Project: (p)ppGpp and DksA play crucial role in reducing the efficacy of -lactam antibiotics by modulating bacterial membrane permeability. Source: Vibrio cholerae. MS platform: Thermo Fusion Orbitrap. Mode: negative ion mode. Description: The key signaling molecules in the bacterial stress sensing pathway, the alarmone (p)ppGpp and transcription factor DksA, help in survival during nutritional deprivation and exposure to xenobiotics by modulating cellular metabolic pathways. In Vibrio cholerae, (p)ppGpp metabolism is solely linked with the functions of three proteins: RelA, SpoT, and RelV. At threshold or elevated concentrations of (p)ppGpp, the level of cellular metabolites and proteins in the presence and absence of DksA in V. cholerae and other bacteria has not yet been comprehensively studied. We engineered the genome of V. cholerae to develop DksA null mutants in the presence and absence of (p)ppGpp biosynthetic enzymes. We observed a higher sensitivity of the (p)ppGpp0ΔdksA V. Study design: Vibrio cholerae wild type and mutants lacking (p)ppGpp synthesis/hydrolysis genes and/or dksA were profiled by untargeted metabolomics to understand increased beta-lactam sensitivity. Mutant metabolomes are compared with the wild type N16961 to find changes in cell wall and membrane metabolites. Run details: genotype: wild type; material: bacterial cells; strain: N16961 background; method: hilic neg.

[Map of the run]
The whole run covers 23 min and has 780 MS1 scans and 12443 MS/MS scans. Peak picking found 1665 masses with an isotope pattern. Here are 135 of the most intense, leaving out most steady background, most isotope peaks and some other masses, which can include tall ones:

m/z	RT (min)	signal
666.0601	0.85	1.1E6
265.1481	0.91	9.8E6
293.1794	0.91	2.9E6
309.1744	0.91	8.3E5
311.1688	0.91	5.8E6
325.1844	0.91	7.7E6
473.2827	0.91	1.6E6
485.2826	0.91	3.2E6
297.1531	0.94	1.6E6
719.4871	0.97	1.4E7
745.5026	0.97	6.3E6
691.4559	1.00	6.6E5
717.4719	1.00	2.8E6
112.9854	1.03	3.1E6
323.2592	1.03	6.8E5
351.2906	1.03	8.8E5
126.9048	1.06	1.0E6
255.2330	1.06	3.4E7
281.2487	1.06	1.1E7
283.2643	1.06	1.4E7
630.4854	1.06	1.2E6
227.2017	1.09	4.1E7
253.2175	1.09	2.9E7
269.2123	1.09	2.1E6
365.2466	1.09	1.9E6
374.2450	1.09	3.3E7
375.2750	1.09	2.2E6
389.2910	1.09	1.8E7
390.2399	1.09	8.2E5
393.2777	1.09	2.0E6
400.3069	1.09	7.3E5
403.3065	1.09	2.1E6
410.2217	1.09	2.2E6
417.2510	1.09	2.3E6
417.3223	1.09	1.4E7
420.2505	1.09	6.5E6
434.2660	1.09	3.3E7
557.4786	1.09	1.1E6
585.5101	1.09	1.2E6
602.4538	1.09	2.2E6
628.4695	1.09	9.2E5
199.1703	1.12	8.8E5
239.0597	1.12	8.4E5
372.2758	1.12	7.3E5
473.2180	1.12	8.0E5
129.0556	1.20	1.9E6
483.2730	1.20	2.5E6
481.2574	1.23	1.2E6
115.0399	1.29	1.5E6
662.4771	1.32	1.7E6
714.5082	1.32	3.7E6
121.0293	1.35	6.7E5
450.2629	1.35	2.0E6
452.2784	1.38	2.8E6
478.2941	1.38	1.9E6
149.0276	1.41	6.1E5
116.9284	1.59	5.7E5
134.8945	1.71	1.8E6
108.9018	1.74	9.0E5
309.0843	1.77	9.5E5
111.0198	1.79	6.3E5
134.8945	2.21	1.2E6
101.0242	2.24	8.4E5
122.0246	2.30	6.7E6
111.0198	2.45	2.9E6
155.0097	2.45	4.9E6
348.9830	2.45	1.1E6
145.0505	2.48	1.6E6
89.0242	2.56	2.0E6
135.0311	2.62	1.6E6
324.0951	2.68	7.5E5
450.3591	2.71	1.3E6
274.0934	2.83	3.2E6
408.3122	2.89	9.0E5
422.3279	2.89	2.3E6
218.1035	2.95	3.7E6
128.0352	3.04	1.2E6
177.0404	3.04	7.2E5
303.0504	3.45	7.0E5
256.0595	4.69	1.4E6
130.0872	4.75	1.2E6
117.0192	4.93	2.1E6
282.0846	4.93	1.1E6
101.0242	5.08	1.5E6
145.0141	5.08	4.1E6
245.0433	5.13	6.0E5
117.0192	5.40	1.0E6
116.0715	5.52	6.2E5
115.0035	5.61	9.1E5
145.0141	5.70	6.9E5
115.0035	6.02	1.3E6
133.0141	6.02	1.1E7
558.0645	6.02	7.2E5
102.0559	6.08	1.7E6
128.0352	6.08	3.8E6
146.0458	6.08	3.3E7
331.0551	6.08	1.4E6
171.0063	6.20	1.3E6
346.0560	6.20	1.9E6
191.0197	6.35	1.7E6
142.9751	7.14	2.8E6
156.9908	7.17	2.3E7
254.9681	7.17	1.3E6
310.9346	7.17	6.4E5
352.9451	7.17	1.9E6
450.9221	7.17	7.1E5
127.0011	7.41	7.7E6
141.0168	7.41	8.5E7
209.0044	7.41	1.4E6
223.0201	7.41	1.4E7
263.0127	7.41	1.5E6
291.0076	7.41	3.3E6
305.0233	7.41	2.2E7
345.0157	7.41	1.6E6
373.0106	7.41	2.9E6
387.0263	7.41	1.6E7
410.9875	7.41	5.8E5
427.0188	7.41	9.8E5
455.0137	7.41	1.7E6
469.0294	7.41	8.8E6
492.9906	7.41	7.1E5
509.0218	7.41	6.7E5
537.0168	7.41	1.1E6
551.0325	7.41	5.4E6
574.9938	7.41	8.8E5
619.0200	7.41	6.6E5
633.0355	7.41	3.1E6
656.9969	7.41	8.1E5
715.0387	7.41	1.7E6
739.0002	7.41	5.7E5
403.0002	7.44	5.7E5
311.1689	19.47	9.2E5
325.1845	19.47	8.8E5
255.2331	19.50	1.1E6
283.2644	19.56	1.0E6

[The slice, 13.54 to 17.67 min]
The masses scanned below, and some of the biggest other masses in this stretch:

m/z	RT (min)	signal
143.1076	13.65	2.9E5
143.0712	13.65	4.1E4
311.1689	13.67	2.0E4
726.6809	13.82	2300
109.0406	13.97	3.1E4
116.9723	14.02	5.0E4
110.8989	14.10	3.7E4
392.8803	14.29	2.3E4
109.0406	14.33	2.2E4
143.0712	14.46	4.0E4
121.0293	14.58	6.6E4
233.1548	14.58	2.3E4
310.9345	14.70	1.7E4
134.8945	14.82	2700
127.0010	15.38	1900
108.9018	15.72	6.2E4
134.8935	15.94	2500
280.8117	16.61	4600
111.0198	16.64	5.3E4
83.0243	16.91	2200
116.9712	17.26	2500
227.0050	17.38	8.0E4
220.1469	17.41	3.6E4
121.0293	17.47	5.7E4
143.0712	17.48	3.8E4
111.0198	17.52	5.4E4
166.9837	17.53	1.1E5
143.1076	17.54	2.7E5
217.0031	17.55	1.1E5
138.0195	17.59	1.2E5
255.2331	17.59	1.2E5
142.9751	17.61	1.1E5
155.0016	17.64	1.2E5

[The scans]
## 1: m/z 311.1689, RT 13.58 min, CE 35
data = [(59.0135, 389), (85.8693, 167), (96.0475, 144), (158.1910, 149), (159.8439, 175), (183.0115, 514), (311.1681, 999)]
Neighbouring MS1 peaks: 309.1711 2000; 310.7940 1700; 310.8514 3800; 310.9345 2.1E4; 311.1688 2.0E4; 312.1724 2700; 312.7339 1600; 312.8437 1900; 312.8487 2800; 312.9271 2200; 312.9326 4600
Ion formula probably C17H27O3S-. This scan alone may not settle the call. Confidence 0.71. The spectrum may be mixed.

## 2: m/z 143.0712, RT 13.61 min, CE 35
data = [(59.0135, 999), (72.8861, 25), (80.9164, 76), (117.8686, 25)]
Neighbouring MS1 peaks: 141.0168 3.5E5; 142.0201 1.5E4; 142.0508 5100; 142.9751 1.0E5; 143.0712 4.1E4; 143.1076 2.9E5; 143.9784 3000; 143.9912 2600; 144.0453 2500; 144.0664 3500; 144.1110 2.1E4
Ion C7H11O3-, likely [M-H]- of C7H12O3; structure open. Confidence 0.85. The spectrum may be mixed.

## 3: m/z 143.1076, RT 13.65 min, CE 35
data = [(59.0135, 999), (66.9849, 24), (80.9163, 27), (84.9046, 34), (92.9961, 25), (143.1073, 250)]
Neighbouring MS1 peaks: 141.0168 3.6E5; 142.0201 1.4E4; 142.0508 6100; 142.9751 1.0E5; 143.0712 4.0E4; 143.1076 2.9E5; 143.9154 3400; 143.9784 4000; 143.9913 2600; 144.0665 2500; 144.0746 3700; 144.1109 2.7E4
Ion C8H15O2-, likely [M-H]- of C8H16O2; structure open. Confidence 0.76.
Structure candidates for C8H16O2 [M-H]-, most likely first: 25% Hexyl acetate, CCCCCCOC(C)=O; 75% something else

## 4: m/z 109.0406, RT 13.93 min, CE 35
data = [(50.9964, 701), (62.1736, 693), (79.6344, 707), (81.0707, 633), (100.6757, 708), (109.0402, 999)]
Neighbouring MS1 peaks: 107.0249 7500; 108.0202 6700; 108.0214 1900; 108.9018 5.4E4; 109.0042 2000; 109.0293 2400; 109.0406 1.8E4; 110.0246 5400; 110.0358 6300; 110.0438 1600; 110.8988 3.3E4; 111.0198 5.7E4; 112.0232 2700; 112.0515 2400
Composition C5H5N2O-; not identified further. This scan alone may not settle the call. Some main peaks are unassigned, so the spectrum may be mixed. The spectrum may be mixed.

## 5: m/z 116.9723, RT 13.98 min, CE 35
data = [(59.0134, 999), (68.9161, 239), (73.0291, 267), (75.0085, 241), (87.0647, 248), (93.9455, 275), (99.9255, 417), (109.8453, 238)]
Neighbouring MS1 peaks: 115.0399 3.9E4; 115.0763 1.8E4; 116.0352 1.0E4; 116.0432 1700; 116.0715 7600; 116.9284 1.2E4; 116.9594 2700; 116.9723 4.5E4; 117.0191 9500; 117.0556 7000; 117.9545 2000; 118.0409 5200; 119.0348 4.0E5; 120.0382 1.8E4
No confident formula. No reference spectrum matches.

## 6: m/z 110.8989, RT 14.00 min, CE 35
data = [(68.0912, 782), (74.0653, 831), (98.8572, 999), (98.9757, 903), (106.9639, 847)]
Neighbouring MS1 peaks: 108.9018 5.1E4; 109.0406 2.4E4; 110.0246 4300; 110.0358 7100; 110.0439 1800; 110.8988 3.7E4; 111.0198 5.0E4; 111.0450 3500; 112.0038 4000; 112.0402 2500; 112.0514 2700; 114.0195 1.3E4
Likely inorganic or metal-containing ion. Confidence 0.65. The spectrum may be mixed.

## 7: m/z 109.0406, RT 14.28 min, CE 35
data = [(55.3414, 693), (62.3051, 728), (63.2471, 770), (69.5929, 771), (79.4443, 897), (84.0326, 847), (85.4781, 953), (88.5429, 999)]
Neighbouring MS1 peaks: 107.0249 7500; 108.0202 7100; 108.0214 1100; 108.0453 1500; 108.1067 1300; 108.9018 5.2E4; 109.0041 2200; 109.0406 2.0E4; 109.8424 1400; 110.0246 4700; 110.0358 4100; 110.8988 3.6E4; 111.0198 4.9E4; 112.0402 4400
Composition C5H5N2O-; not identified further. This scan alone may not settle the call. Some main peaks are unassigned, so the spectrum may be mixed. The spectrum may be mixed.

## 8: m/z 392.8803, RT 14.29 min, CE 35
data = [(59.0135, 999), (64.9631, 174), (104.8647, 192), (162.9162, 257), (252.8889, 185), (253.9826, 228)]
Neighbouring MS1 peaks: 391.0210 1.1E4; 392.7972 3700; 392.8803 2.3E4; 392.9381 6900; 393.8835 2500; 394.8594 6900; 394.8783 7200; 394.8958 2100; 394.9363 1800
Likely inorganic or metal-containing ion. Confidence 0.65.

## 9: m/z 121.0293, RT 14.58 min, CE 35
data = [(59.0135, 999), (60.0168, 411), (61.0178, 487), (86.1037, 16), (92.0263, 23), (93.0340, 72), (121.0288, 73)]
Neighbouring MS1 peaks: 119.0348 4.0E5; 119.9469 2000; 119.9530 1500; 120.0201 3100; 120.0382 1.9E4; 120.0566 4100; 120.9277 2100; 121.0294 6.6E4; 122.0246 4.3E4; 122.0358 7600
Ion C7H5O2-, likely [M-H]- of C7H6O2; structure open.

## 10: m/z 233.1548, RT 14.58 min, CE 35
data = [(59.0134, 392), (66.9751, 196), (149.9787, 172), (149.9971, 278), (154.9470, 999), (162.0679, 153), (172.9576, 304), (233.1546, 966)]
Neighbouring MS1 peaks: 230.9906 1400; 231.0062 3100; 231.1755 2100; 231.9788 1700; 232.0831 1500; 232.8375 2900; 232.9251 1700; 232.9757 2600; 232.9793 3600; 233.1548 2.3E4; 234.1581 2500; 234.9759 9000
Composition C15H21O2-; not identified further. This scan alone may not settle the call. Some main peaks are unassigned, so the spectrum may be mixed.

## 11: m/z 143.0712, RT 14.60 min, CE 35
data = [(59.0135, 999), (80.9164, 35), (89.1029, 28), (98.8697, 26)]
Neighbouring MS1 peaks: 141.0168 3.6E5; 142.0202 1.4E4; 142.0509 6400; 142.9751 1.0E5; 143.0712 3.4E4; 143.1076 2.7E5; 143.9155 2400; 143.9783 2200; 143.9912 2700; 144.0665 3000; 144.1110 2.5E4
Ion C7H11O3-, likely [M-H]- of C7H12O3; structure open. Confidence 0.71. The spectrum may be mixed.

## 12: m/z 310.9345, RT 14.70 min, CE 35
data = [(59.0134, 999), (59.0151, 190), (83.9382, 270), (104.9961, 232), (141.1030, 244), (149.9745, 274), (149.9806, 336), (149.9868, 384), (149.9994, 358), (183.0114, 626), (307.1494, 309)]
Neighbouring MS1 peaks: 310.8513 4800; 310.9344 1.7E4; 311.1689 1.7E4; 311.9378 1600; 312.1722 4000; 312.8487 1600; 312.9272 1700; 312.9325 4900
No confident formula. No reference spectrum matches. The spectrum may be mixed.

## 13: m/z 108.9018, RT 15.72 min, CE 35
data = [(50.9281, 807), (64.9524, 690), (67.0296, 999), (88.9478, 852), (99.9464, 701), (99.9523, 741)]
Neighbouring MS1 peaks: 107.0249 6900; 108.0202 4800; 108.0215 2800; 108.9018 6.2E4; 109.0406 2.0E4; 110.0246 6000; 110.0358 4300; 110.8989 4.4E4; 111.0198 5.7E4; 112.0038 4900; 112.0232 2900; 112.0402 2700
Likely inorganic or metal-containing ion. Confidence 0.65.

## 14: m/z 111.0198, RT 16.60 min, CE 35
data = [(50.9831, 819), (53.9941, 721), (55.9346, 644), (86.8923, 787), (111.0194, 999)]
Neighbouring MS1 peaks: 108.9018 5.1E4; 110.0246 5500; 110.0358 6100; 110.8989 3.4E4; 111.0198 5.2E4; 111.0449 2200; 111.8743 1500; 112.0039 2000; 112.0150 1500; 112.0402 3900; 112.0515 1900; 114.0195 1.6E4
Likely inorganic or metal-containing ion. Confidence 0.65.

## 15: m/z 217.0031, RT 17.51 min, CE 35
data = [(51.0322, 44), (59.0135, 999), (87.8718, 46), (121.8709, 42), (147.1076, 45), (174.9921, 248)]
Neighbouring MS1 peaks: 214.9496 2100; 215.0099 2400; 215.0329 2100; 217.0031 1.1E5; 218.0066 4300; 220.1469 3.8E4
Precursor loses C2H2O to 174.9921. Candidate ion formulas, none certain: C4H11O6P2- 0.26. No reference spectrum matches.

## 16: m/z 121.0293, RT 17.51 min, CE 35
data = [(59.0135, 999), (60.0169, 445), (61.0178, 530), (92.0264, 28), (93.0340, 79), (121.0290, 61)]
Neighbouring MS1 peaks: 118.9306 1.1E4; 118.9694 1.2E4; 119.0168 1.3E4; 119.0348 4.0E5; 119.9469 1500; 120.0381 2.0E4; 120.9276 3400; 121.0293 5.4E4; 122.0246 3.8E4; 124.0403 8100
Ion C7H5O2-, likely [M-H]- of C7H6O2; structure open.

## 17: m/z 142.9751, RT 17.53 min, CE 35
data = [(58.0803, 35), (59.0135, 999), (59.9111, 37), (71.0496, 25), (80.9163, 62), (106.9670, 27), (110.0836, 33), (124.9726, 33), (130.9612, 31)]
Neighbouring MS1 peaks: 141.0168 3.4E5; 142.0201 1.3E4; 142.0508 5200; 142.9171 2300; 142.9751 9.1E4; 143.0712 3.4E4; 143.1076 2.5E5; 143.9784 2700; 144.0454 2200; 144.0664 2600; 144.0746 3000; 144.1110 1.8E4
Ion formula probably C2H4ClO5-. This ion alone may not settle the call. Confidence 0.56. The spectrum may be mixed.

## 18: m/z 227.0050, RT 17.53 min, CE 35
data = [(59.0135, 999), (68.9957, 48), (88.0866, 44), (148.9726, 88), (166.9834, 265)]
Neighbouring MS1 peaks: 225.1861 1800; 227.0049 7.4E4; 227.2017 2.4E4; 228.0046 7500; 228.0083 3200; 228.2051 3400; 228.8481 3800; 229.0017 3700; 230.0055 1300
Precursor loses C2H4O2 to 166.9834. Candidate ion formulas, none certain: C8H8N2O2PS- 0.08. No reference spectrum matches.

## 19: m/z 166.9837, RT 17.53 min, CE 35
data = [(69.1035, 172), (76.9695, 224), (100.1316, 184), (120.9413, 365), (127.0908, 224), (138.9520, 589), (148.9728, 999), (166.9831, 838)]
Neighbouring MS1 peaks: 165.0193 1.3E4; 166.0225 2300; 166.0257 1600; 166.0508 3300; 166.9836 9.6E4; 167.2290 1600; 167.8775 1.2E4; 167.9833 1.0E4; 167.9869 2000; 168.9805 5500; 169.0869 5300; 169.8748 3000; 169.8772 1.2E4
Likely inorganic or metal-containing ion. Confidence 0.80.

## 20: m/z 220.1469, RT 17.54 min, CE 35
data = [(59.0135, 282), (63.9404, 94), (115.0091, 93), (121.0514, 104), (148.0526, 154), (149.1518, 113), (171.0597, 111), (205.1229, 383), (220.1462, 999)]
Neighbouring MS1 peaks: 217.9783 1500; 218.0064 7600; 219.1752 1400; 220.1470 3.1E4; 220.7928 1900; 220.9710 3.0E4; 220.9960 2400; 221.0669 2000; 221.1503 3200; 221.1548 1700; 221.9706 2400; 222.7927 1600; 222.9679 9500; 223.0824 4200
No confident formula. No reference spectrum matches.

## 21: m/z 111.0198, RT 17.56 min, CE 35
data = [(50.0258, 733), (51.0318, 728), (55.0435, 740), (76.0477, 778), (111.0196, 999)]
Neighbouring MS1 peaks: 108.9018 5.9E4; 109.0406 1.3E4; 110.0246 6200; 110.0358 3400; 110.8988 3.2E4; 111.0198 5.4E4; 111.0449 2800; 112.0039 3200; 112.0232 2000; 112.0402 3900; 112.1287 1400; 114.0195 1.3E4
Ion formula probably C4H3N2O2-. This scan alone may not settle the call. Some main peaks are unassigned, so the spectrum may be mixed.

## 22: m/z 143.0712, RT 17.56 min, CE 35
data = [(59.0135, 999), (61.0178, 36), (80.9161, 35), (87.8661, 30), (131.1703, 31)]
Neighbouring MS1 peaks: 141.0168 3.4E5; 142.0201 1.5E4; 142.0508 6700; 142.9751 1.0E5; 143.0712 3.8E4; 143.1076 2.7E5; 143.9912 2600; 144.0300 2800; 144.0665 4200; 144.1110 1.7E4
Ion C7H11O3-, likely [M-H]- of C7H12O3; structure open. Confidence 0.77. The spectrum may be mixed.

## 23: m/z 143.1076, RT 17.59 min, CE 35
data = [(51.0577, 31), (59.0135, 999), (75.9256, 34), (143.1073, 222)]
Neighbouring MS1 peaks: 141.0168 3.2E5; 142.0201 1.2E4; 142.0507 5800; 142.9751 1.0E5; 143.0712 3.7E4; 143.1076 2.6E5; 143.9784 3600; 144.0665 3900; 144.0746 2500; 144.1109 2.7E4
Ion C8H15O2-, likely [M-H]- of C8H16O2; structure open. Confidence 0.79.
Structure candidates for C8H16O2 [M-H]-, most likely first: 25% Hexyl acetate, CCCCCCOC(C)=O; 75% something else

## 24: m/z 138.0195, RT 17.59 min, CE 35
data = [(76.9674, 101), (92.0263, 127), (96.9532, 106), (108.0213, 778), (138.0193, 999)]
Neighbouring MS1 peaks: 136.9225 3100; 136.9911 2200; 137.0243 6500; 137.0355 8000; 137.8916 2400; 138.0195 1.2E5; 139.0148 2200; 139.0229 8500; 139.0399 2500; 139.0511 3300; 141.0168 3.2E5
Ion C6H4NO3-, likely [M-H]- of C6H5NO3; structure open.

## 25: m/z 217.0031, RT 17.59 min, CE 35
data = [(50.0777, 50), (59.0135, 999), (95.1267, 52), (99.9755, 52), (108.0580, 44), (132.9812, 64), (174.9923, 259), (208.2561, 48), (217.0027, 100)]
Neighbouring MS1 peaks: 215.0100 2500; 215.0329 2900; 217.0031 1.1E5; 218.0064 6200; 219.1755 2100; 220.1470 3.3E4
Precursor loses C2H2O to 174.9923. Candidate ion formulas, none certain: C4H11O6P2- 0.19. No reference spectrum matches.

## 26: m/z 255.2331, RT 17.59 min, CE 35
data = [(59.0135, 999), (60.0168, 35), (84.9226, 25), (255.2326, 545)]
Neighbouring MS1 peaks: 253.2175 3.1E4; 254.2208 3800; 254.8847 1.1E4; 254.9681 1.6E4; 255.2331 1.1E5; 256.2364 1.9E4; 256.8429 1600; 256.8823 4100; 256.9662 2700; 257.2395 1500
Ion C16H31O2-, likely [M-H]- of C16H32O2; structure open. Confidence 0.73.
Structure candidates for C16H32O2 [M-H]-, most likely first: 25% Tetradecyl acetate, CCCCCCCCCCCCCCOC(C)=O; 4% tetradecan-2-yl acetate, CCCCCCCCCCCCC(C)OC(C)=O; 4% tetradecan-7-yl acetate, CCCCCCCC(CCCCCC)OC(C)=O; 3% tetradecan-6-yl acetate, CCCCCCCCC(CCCCC)OC(C)=O; 64% something else

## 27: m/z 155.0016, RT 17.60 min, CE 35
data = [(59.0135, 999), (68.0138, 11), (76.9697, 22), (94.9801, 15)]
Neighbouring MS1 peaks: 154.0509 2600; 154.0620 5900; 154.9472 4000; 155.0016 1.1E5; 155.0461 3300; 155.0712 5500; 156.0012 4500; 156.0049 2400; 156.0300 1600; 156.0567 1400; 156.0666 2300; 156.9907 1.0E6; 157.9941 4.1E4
Ion formula probably C3H7O5S-. This spectrum alone may not be enough to confirm it. Confidence 0.78.
Structure candidates for C3H8O5S [M-H]-, most likely first: 45% LLQ, O=S(=O)(O)CC(O)CO; 3% 2,2-dihydroxypropane-1-sulfonic acid, CC(O)(O)CS(=O)(=O)O; 52% something else

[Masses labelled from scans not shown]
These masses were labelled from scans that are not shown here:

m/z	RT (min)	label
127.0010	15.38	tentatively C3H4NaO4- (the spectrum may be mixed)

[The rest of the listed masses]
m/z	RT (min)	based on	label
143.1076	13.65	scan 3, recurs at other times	probably C8H16O2 [M-H]- (perhaps background, or a peak's tail)
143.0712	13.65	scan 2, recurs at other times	probably C7H12O3 [M-H]- (the spectrum may be mixed) (perhaps background, or a peak's tail)
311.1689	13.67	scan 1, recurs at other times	tentatively C17H27O3S- (the spectrum may be mixed) (perhaps background, or a peak's tail)
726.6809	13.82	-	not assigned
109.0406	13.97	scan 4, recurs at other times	probably C5H5N2O- (the spectrum may be mixed) (perhaps background, or a peak's tail)
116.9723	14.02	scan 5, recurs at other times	not assigned (perhaps background, or a peak's tail)
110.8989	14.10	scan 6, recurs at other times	probably an inorganic or metal-containing ion (perhaps background, or a peak's tail)
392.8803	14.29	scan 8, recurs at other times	probably an inorganic or metal-containing ion (perhaps background, or a peak's tail)
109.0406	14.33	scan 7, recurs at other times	probably C5H5N2O- (the spectrum may be mixed) (perhaps background, or a peak's tail)
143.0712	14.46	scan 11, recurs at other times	probably C7H12O3 [M-H]- (the spectrum may be mixed) (perhaps background, or a peak's tail)
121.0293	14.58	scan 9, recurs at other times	probably C7H6O2 [M-H]- (perhaps background, or a peak's tail)
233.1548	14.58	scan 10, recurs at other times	probably C15H21O2- (the spectrum may be mixed) (perhaps background, or a peak's tail)
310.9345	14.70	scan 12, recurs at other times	not assigned (perhaps background, or a peak's tail)
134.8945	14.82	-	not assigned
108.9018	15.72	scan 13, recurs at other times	probably an inorganic or metal-containing ion (perhaps background, or a peak's tail)
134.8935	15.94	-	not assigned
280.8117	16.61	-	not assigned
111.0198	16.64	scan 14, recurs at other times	probably an inorganic or metal-containing ion (perhaps background, or a peak's tail)
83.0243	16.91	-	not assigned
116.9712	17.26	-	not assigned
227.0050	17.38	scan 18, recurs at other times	not assigned (perhaps background, or a peak's tail)
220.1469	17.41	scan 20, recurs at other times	not assigned (perhaps background, or a peak's tail)
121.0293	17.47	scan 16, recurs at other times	probably C7H6O2 [M-H]- (perhaps background, or a peak's tail)
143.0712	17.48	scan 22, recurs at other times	probably C7H12O3 [M-H]- (the spectrum may be mixed) (perhaps background, or a peak's tail)
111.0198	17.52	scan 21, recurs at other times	tentatively C4H3N2O2- (the spectrum may be mixed) (perhaps background, or a peak's tail)
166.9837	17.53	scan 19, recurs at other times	probably an inorganic or metal-containing ion (perhaps background, or a peak's tail)
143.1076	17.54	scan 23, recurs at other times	probably C8H16O2 [M-H]- (perhaps background, or a peak's tail)
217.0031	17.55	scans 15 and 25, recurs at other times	not assigned (perhaps background, or a peak's tail)
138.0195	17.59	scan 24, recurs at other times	probably C6H5NO3 [M-H]- (perhaps background, or a peak's tail)
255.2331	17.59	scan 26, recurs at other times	probably C16H32O2 [M-H]- (perhaps background, or a peak's tail)
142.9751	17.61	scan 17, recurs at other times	tentatively C2H4ClO5- (the spectrum may be mixed) (perhaps background, or a peak's tail)
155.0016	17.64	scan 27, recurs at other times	tentatively C3H7O5S- (perhaps background, or a peak's tail)